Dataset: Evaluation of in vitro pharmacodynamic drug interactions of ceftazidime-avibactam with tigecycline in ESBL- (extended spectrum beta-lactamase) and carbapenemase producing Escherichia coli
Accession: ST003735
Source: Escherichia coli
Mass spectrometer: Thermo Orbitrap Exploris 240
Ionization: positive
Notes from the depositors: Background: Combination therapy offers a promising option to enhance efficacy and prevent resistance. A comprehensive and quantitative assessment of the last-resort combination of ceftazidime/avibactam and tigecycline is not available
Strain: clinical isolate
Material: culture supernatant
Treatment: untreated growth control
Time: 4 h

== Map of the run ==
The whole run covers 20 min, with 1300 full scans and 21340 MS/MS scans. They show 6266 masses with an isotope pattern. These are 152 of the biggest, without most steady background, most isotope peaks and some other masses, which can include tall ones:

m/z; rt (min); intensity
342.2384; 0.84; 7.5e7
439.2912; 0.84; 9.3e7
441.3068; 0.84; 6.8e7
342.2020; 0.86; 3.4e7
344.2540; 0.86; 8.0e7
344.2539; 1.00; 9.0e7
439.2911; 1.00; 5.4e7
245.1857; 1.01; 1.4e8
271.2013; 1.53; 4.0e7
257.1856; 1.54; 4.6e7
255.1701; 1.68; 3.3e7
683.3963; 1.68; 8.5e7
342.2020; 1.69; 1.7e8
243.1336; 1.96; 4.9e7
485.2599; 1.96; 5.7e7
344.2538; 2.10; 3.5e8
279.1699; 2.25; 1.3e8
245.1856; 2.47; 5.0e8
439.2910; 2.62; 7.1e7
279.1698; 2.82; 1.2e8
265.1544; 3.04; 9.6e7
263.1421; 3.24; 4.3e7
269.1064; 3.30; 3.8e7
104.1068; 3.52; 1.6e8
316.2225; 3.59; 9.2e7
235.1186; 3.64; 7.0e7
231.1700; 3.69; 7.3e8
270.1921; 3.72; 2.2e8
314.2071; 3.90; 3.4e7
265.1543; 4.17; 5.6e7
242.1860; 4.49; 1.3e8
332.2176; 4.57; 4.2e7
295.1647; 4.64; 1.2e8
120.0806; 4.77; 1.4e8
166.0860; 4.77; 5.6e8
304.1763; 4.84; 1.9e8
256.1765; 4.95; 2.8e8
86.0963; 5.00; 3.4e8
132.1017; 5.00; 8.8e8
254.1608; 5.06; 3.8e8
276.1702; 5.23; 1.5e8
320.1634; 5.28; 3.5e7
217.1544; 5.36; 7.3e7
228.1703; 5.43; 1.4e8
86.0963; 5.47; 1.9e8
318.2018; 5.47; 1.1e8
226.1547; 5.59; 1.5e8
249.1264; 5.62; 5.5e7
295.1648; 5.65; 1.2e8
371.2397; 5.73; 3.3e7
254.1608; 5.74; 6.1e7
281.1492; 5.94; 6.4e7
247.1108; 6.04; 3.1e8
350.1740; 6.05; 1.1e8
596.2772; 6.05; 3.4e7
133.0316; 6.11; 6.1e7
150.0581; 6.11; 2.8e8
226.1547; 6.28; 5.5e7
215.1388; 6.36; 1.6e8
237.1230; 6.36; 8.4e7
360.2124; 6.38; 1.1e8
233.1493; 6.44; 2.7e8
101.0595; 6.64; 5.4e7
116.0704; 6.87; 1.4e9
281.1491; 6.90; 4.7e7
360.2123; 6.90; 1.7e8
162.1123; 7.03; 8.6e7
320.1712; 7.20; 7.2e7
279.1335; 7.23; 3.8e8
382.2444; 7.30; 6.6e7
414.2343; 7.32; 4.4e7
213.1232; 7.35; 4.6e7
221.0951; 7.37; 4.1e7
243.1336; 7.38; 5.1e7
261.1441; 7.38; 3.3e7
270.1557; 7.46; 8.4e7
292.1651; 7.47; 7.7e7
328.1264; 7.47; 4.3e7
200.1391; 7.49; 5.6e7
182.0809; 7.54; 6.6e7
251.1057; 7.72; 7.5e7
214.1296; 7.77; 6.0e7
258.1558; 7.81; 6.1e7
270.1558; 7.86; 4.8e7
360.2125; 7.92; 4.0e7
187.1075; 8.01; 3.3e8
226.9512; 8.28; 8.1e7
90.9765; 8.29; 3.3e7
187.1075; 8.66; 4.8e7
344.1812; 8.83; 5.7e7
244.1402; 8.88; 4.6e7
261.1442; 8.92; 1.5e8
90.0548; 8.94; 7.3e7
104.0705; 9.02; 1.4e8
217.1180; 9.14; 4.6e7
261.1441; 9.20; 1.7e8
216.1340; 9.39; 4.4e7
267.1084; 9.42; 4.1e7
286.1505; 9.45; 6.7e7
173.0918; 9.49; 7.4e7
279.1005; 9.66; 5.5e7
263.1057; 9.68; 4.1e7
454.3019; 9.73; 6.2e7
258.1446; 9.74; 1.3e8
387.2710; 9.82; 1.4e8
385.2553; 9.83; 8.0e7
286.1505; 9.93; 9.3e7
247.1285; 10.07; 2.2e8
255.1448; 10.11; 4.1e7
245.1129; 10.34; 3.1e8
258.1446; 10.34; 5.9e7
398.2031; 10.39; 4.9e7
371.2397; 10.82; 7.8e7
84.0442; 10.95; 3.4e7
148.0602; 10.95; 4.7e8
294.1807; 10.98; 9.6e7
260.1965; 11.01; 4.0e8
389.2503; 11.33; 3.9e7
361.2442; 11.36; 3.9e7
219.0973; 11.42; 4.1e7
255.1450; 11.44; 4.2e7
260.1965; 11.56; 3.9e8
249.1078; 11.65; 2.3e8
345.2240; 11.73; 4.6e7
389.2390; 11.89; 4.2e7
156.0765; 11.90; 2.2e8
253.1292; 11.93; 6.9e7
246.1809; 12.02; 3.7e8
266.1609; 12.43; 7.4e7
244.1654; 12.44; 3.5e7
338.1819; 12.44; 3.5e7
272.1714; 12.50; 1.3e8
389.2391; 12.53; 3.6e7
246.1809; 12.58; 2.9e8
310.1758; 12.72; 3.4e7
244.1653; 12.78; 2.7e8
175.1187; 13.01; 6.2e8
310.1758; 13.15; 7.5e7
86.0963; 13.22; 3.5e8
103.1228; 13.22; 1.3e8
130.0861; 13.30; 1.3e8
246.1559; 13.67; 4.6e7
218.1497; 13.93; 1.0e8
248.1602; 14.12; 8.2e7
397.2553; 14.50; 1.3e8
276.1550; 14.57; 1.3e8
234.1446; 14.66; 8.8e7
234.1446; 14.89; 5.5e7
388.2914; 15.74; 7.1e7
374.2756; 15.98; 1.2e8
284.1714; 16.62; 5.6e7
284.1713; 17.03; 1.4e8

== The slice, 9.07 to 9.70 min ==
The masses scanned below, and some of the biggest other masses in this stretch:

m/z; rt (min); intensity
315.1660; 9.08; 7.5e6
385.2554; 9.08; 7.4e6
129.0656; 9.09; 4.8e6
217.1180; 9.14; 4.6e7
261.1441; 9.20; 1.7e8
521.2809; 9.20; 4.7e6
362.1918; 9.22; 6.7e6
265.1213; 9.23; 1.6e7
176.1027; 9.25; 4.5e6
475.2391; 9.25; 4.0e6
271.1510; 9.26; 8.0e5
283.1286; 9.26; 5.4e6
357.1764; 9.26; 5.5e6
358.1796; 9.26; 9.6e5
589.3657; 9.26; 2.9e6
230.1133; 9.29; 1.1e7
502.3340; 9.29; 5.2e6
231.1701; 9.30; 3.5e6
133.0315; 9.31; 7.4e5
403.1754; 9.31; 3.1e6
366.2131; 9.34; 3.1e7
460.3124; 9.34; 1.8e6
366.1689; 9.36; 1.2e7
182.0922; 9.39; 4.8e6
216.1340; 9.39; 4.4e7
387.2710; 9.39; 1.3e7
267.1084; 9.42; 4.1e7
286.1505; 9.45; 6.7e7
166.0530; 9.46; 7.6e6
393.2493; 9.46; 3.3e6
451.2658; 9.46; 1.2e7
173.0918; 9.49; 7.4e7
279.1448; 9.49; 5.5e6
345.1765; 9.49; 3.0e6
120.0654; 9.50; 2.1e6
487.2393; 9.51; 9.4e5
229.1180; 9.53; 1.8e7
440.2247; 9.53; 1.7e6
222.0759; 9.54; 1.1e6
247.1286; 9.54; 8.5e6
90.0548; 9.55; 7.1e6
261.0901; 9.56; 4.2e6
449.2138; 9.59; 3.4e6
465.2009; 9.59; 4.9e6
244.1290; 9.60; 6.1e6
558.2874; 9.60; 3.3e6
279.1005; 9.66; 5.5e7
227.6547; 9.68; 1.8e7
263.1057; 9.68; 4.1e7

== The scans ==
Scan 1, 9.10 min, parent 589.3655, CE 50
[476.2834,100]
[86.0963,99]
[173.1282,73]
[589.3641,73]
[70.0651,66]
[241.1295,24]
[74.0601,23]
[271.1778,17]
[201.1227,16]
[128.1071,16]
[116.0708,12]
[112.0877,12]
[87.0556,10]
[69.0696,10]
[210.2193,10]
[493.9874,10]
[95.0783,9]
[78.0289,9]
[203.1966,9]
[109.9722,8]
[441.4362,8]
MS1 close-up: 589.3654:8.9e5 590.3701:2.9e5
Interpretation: C25H49N8O8+; most likely C25H48N8O8 as [M+H]+. No structure assigned.
Peak formulas, by exact mass:
  69.0696 C5H9+
  70.0651 C4H8N+
  74.0601 C3H8NO+
  86.0963 C5H12N+
  87.0556 C3H7N2O+
  112.0877 C5H10N3+
  116.0708 C5H10NO2+
  128.1071 C7H14NO+
  173.1282 C8H17N2O2+
  201.1227 C9H17N2O3+
  241.1295 C10H17N4O3+
  589.3641 C25H49N8O8+ precursor

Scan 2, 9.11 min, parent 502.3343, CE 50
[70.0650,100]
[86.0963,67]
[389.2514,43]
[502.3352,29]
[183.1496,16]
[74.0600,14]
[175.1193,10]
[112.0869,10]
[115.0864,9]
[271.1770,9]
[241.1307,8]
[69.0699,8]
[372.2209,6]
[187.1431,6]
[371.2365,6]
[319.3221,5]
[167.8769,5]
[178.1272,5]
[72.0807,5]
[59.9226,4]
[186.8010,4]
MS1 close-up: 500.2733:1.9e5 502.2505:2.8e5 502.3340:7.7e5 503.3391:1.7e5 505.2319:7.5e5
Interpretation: C22H44N7O6+; most likely C22H43N7O6 as [M+H]+. No structure assigned.
Peak formulas, by exact mass:
  69.0699 C5H9+
  70.0650 C4H8N+
  72.0807 C4H10N+
  74.0600 C3H8NO+
  86.0963 C5H12N+
  112.0869 C5H10N3+
  115.0864 C5H11N2O+
  175.1193 C6H15N4O2+
  183.1496 C10H19N2O+
  187.1431 C9H19N2O2+
  271.1770 C12H23N4O3+
  502.3352 C22H44N7O6+ precursor

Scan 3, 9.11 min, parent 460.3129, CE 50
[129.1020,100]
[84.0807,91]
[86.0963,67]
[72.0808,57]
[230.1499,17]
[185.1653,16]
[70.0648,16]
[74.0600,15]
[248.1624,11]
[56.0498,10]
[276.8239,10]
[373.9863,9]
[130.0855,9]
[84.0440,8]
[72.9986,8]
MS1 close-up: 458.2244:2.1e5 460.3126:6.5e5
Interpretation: C21H42N5O6+; most likely C21H41N5O6 as [M+H]+. No structure assigned. Class: Polypeptides.
Peak formulas, by exact mass:
  56.0498 C3H6N+
  70.0648 C4H8N+
  72.0808 C4H10N+
  74.0600 C3H8NO+
  84.0440 C4H6NO+
  84.0807 C5H10N+
  86.0963 C5H12N+
  129.1020 C6H13N2O+
  130.0855 C6H12NO2+
  185.1653 C10H21N2O+
  230.1499 C10H20N3O3+
Ranked candidates for C21H41N5O6 [M+H]+:
  CCC(C)C(NC(=O)C(N)C(C)C)C(=O)NC(C(=O)NC(CCCCN)C(=O)O)C(C)O (in silico): 0.14
  other: 0.86

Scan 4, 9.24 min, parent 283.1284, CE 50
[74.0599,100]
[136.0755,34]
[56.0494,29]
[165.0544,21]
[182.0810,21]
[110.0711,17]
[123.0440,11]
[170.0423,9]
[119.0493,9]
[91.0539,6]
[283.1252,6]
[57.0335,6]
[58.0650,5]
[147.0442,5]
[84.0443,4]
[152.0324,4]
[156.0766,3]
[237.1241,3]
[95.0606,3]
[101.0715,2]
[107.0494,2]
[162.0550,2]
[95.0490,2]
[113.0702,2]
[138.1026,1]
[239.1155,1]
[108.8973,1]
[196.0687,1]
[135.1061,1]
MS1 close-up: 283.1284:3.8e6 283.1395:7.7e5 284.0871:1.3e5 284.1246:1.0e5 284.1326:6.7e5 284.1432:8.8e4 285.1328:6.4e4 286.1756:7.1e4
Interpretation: The ion is C13H19N2O5+. Class: Carboxylic acids and derivatives.
Peak formulas, by exact mass:
  56.0494 C3H6N+
  57.0335 C3H5O+
  58.0650 C3H8N+
  74.0599 C3H8NO+
  91.0539 C7H7+
  119.0493 C8H7O+
  123.0440 C7H7O2+
  136.0755 C8H10NO+
  147.0442 C9H7O2+
  165.0544 C9H9O3+
  182.0810 C9H12NO3+

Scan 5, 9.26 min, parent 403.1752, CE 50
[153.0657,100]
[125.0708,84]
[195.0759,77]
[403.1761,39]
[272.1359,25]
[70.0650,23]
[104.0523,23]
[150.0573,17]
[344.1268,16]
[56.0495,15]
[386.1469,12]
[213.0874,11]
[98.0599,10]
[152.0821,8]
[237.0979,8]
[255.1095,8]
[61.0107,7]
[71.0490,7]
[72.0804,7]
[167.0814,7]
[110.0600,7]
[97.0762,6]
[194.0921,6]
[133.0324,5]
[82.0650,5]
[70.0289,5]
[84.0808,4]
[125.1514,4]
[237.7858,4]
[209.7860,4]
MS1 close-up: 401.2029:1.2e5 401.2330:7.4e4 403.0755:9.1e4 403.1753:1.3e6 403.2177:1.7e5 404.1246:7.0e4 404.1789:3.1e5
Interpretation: By mass alone: 167.0814 C8H11N2O2+, 153.0657 C7H9N2O2+, 152.0821 C7H10N3O+, 125.0708 C6H9N2O+, 110.0600 C6H8NO+, 98.0599 C5H8NO+, 97.0762 C5H9N2+, 72.0804 C4H10N+, 71.0490 C4H7O+, 70.0650 C4H8N+, 56.0495 C3H6N+. Tentative formulas, best first: C15H27N6O5S+, score 0.48; C23H23N4O3+, score 0.22.

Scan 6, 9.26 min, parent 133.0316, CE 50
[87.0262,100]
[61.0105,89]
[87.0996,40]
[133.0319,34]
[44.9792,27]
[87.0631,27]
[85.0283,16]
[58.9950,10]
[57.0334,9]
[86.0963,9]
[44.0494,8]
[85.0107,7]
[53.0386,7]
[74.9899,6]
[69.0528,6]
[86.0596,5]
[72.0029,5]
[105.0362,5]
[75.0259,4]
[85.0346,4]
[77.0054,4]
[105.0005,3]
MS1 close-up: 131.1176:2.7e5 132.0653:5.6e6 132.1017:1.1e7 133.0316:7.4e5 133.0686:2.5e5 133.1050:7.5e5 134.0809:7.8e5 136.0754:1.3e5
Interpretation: Best ion formula, uncertain: C5H9O2S+. The spectrum may be mixed.
Peak formulas, by exact mass:
  44.9792 CHS+ (C4H8O2 lost)
  53.0386 C4H5+ (CH4O2S lost)
  57.0334 C3H5O+ (C2H4OS lost)
  58.9950 C2H3S+ (C3H6O2 lost)
  61.0105 C2H5S+ (C3H4O2 lost)
  74.9899 C2H3OS+ (C3H6O lost)
  75.0259 C3H7S+ (C2H2O2 lost)
  77.0054 C2H5OS+ (C3H4O lost)
  85.0107 C4H5S+ (CH4O2 lost)
  85.0283 C4H5O2+ (CH4S lost)
  87.0262 C4H7S+ (CH2O2 lost)
  105.0362 C4H9OS+ (CO lost)
  133.0319 C5H9O2S+ precursor

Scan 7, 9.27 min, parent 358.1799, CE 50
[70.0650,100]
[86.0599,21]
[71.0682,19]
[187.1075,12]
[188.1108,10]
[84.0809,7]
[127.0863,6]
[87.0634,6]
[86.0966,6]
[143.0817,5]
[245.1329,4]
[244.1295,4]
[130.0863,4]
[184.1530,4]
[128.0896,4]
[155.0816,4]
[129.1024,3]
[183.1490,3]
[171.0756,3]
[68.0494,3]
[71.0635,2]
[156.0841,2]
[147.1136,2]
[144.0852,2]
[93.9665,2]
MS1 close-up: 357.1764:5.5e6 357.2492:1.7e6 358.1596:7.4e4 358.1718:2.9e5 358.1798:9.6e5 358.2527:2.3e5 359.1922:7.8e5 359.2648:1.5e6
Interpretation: C15H25N4O6+; most likely C15H24N4O6 as [M+H]+. No structure assigned. What was isolated is the M+1 isotope of that ion.

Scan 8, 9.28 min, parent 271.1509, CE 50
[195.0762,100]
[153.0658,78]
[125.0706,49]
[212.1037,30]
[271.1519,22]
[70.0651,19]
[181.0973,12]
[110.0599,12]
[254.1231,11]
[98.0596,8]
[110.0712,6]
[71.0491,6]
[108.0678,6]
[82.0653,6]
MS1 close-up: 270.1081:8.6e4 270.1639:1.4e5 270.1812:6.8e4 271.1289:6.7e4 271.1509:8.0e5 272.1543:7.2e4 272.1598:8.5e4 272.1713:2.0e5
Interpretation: C10H19N6O3+; most likely C10H18N6O3 as [M+H]+. No structure assigned. Class: Carboxylic acids and derivatives.
Peak formulas, by exact mass:
  70.0651 C4H8N+
  71.0491 C4H7O+
  82.0653 C5H8N+
  98.0596 C5H8NO+
  110.0599 C6H8NO+
  110.0712 C5H8N3+
  125.0706 C6H9N2O+
  153.0658 C7H9N2O2+
  212.1037 C9H14N3O3+ (CH5N3 lost)
  271.1519 C10H19N6O3+ precursor

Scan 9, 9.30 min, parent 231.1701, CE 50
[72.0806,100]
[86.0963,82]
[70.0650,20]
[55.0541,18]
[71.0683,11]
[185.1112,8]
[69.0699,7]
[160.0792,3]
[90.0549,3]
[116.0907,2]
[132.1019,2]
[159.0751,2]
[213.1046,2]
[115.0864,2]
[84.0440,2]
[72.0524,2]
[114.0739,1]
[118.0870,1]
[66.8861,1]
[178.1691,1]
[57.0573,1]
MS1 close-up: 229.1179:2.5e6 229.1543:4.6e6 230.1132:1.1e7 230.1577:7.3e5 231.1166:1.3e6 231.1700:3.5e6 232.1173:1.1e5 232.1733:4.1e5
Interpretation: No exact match. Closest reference: Pro-ile, CCC(C)C(NC(=O)C1CCCN1)C(=O)O ([M+H]+ 229.1547), shifted by +2.0157 (+H2). Likely C11H22N2O3, observed as [M+H]+. Treat the relationship as a lead only.
Peak formulas, by exact mass:
  55.0541 C4H7+
  69.0699 C5H9+
  70.0650 C4H8N+
  72.0806 C4H10N+
  84.0440 C4H6NO+
  86.0963 C5H12N+
  118.0870 C5H12NO2+
  132.1019 C6H14NO2+ (C5H9NO lost)

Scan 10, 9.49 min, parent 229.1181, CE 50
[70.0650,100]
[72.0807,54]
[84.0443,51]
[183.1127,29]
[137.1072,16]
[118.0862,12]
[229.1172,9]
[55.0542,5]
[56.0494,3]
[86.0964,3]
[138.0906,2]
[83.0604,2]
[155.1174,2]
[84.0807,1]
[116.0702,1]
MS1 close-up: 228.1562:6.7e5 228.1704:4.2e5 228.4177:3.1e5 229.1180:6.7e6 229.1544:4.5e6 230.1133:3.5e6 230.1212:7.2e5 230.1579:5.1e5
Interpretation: [M+H]+ of C10H16N2O4. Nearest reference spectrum Pyroglutamylvaline, CC(C)C(NC(=O)C1CCC(=O)N1)C(=O)O; the fit is partial, so an isomer is as likely. Class: Organic acids and derivatives > Carboxylic acids and derivatives.
Peak formulas, by exact mass:
  55.0542 C4H7+
  56.0494 C3H6N+
  70.0650 C4H8N+
  72.0807 C4H10N+
  84.0443 C4H6NO+
  86.0964 C5H12N+
  116.0702 C5H10NO2+
  118.0862 C5H12NO2+
  138.0906 C8H12NO+ (C2H5NO3 lost)
  155.1174 C8H15N2O+ (C2H2O3 lost)
  183.1127 C9H15N2O2+ (CH2O2 lost)
  229.1172 C10H17N2O4+ precursor

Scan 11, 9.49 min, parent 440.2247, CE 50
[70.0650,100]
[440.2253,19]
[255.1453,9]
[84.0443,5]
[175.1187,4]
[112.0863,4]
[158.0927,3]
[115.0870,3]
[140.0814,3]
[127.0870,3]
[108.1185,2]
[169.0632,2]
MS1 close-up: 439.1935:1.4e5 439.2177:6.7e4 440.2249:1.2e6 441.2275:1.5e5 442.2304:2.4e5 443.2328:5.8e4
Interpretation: C18H30N7O6+; most likely C18H29N7O6 as [M+H]+. No structure assigned. Class: Polypeptides.
Peak formulas, by exact mass:
  70.0650 C4H8N+
  84.0443 C4H6NO+
  112.0863 C5H10N3+
  175.1187 C6H15N4O2+
  255.1453 C11H19N4O3+
  440.2253 C18H30N7O6+ precursor
Ranked candidates for C18H29N7O6 [M+H]+:
  N=C(N)NCCCC(NC(=O)C1CCCN1C(=O)CNC(=O)C1CCC(=O)N1)C(=O)O (in silico): 0.16
  other: 0.84

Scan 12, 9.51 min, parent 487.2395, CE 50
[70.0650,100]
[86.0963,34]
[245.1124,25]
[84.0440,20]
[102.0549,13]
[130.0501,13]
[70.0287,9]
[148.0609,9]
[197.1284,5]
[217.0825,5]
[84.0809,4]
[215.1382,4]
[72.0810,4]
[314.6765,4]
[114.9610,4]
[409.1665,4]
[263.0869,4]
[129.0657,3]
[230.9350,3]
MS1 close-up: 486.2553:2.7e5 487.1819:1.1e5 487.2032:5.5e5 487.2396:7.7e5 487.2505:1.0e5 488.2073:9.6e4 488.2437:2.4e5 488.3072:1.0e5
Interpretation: C21H35N4O9+; most likely C21H34N4O9 as [M+H]+. No structure assigned.
Peak formulas, by exact mass:
  70.0287 C3H4NO+
  70.0650 C4H8N+
  72.0810 C4H10N+
  84.0440 C4H6NO+
  84.0809 C5H10N+
  86.0963 C5H12N+
  102.0549 C4H8NO2+
  130.0501 C5H8NO3+
  148.0609 C5H10NO4+
  197.1284 C10H17N2O2+
  215.1382 C10H19N2O3+
  217.0825 C8H13N2O5+
  245.1124 C10H17N2O5+

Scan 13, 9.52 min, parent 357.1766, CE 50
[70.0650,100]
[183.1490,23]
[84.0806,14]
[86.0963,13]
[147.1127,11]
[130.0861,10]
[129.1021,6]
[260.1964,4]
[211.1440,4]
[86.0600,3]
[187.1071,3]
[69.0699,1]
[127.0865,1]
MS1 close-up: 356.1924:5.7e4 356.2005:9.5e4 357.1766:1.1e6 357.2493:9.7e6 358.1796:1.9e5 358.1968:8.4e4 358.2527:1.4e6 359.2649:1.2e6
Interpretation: C15H25N4O6+; most likely C15H24N4O6 as [M+H]+. No structure assigned.
Peak formulas, by exact mass:
  70.0650 C4H8N+
  84.0806 C5H10N+
  86.0963 C5H12N+
  129.1021 C6H13N2O+
  130.0861 C6H12NO2+
  147.1127 C6H15N2O2+
  183.1490 C10H19N2O+
Ranked candidates for C15H24N4O6 [M+H]+:
  CC(NC(=O)C1CCCN1C(=O)CNC(=O)C1CC(O)CN1)C(=O)O (in silico): 0.18
  other: 0.82

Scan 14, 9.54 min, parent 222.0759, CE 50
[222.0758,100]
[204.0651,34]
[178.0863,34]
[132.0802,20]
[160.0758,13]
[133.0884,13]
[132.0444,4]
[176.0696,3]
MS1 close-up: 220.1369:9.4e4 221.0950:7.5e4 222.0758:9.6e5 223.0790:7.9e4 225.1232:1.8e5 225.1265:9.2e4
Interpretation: C11H12NO4+; most likely C11H11NO4 as [M+H]+. No structure assigned.
Peak formulas, by exact mass:
  132.0444 C8H6NO+ (C3H6O3 lost)
  132.0802 C9H10N+ (C2H2O4 lost)
  133.0884 C9H11N+•
  160.0758 C10H10NO+ (CH2O3 lost)
  176.0696 C10H10NO2+ (CH2O2 lost)
  178.0863 C10H12NO2+ (CO2 lost)
  204.0651 C11H10NO3+ (H2O lost)
  222.0758 C11H12NO4+ precursor
Ranked candidates for C11H11NO4 [M+H]+:
  3,4-dihydro-2H-quinoline-1,6-dicarboxylic acid, O=C(O)c1ccc2c(c1)CCCN2C(=O)O: 0.08
  4-(5-methyl-2-oxo-1,3-oxazolidin-3-yl)benzoic acid, CC1CN(c2ccc(C(=O)O)cc2)C(=O)O1: 0.03
  other: 0.89

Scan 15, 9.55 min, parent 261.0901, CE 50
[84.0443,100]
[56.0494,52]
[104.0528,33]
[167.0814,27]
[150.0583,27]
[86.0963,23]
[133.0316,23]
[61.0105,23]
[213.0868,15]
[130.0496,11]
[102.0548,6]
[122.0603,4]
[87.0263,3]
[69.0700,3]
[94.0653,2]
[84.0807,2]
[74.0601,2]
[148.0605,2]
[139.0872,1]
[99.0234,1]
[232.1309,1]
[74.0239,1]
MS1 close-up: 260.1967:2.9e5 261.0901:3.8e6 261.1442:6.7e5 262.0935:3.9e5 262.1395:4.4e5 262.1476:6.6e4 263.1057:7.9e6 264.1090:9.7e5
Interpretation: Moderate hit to PyroGlu-Met, CSCCC(NC(=O)C1CCC(=O)N1)C(=O)O; C10H16N2O4S as [M+H]+. The formula is firmer than the structure. Class: Organic acids and derivatives / Carboxylic acids and derivatives.
Peak formulas, by exact mass:
  84.0443 C4H6NO+
  84.0807 C5H10N+
  86.0963 C5H12N+
  94.0653 C6H8N+
  102.0548 C4H8NO2+
  104.0528 C4H10NS+
  122.0603 C7H8NO+
  130.0496 C5H8NO3+
  133.0316 C5H9O2S+
  139.0872 C7H11N2O+
  150.0583 C5H12NO2S+
  167.0814 C8H11N2O2+ (C2H6O2S lost)
  213.0868 C9H13N2O4+ (CH4S lost)

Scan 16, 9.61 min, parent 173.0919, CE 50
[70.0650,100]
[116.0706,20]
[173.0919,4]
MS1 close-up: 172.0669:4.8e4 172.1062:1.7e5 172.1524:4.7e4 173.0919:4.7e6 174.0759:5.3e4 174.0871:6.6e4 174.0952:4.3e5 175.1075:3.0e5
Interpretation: C7H13N2O3+; most likely C7H12N2O3 as [M+H]+. No structure assigned. Class: Carboxylic acids and derivatives.
Peak formulas, by exact mass:
  70.0650 C4H8N+
  116.0706 C5H10NO2+ (C2H3NO lost)
  173.0919 C7H13N2O3+ precursor
Ranked candidates for C7H12N2O3 [M+H]+:
  H-pro-gly-oh, O=C(O)CNC(=O)C1CCCN1: 0.24
  Glycyl-L-proline, NCC(=O)N1CCCC1C(=O)O: 0.16
  other: 0.60

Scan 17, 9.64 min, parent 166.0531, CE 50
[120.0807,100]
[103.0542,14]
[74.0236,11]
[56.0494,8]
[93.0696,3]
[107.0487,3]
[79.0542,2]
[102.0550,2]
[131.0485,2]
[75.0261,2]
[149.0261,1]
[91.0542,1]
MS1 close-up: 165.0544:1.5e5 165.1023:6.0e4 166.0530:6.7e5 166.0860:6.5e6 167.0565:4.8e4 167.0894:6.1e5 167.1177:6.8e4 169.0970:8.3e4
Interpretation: Best ion formula, uncertain: C5H12NO3S+. This scan alone may not settle the call. Much of the strong signal is not assigned to this ion. The spectrum may be mixed.

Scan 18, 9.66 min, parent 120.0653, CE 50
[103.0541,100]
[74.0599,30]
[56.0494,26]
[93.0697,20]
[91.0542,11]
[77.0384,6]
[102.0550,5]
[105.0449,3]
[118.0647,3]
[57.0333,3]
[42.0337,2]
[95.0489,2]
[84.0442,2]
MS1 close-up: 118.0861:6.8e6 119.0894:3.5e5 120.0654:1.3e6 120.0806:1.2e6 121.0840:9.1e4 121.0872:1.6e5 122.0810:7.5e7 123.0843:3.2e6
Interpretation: The ion is C4H10NO3+.

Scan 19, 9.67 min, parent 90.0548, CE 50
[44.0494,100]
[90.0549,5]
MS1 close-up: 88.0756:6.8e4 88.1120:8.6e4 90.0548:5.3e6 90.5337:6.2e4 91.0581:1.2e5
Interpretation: C3H8NO2+; most likely C3H7NO2 as [M+H]+. No structure assigned. Class: Carboxylic acids and derivatives. This scan alone may not settle the call.
Peak formulas, by exact mass:
  44.0494 C2H6N+ (CH2O2 lost)
  90.0549 C3H8NO2+ precursor
Ranked candidates for C3H7NO2 [M+H]+:
  Alanine, CC(N)C(=O)O: 0.46
  Sarcosine, CNCC(=O)O: 0.12
  other: 0.42

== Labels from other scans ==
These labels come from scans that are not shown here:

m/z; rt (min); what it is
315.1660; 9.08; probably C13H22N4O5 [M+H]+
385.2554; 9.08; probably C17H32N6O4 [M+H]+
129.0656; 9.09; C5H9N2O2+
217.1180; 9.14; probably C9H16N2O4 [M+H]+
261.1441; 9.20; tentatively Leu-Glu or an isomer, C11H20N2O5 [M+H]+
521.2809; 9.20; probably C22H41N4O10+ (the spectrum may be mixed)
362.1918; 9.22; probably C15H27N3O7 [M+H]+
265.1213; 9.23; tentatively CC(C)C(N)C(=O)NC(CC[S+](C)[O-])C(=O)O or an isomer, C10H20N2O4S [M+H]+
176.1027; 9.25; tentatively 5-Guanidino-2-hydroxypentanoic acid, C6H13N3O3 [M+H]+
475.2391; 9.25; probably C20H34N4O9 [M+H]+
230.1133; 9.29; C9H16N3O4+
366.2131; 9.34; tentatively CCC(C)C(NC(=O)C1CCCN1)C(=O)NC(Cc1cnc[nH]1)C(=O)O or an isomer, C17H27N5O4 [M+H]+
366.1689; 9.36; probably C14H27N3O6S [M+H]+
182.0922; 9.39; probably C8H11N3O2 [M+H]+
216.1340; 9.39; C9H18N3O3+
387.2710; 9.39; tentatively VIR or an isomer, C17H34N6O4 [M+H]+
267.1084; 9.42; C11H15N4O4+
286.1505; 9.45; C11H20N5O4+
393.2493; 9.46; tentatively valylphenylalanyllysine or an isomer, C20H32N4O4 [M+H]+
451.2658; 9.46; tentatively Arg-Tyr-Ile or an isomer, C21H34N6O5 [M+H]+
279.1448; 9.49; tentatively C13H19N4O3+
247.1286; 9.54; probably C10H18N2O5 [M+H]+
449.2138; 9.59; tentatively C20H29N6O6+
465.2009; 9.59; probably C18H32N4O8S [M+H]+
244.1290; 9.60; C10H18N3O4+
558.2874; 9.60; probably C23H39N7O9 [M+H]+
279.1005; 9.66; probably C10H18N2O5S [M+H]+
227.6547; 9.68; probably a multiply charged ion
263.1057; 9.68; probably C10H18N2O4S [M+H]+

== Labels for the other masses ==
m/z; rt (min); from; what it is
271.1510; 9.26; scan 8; probably C10H18N6O3 [M+H]+
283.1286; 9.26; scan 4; C13H19N2O5+
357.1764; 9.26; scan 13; probably C15H24N4O6 [M+H]+
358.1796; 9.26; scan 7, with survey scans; probably an isotope peak of 357.1764
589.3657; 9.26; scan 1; probably C25H48N8O8 [M+H]+
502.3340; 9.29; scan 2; probably C22H43N7O6 [M+H]+
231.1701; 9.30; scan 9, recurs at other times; probably C11H22N2O3 [M+H]+ (perhaps background, or a peak's tail)
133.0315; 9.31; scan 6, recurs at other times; tentatively C5H9O2S+ (the spectrum may be mixed) (perhaps background, or a peak's tail)
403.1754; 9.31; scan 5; unlabelled
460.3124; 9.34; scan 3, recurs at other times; probably C21H41N5O6 [M+H]+ (perhaps background, or a peak's tail)
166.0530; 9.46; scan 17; tentatively C5H12NO3S+ (the spectrum may be mixed)
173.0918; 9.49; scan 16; probably C7H12N2O3 [M+H]+
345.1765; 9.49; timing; probably [2M+H]+ of the molecule that gives 173.0918 (C7H12N2O3)
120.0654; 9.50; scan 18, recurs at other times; probably C4H10NO3+ (perhaps background, or a peak's tail)
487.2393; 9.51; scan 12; probably C21H34N4O9 [M+H]+
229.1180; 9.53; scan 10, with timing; tentatively Pyroglutamylvaline or an isomer, C10H16N2O4 [M+H]+, though it may just be [M+H-H2O]+ of the molecule that gives 247.1286 (C10H18N2O5)
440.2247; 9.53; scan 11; probably C18H29N7O6 [M+H]+
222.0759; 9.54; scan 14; probably C11H11NO4 [M+H]+
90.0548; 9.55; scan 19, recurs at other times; probably C3H7NO2 [M+H]+ (perhaps background, or a peak's tail)
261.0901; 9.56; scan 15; tentatively PyroGlu-Met or an isomer, C10H16N2O4S [M+H]+

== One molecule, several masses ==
- At 9.49 min, 2 masses probably come from one molecule, C7H12N2O3: 173.0918 [M+H]+ and 345.1765 [2M+H]+.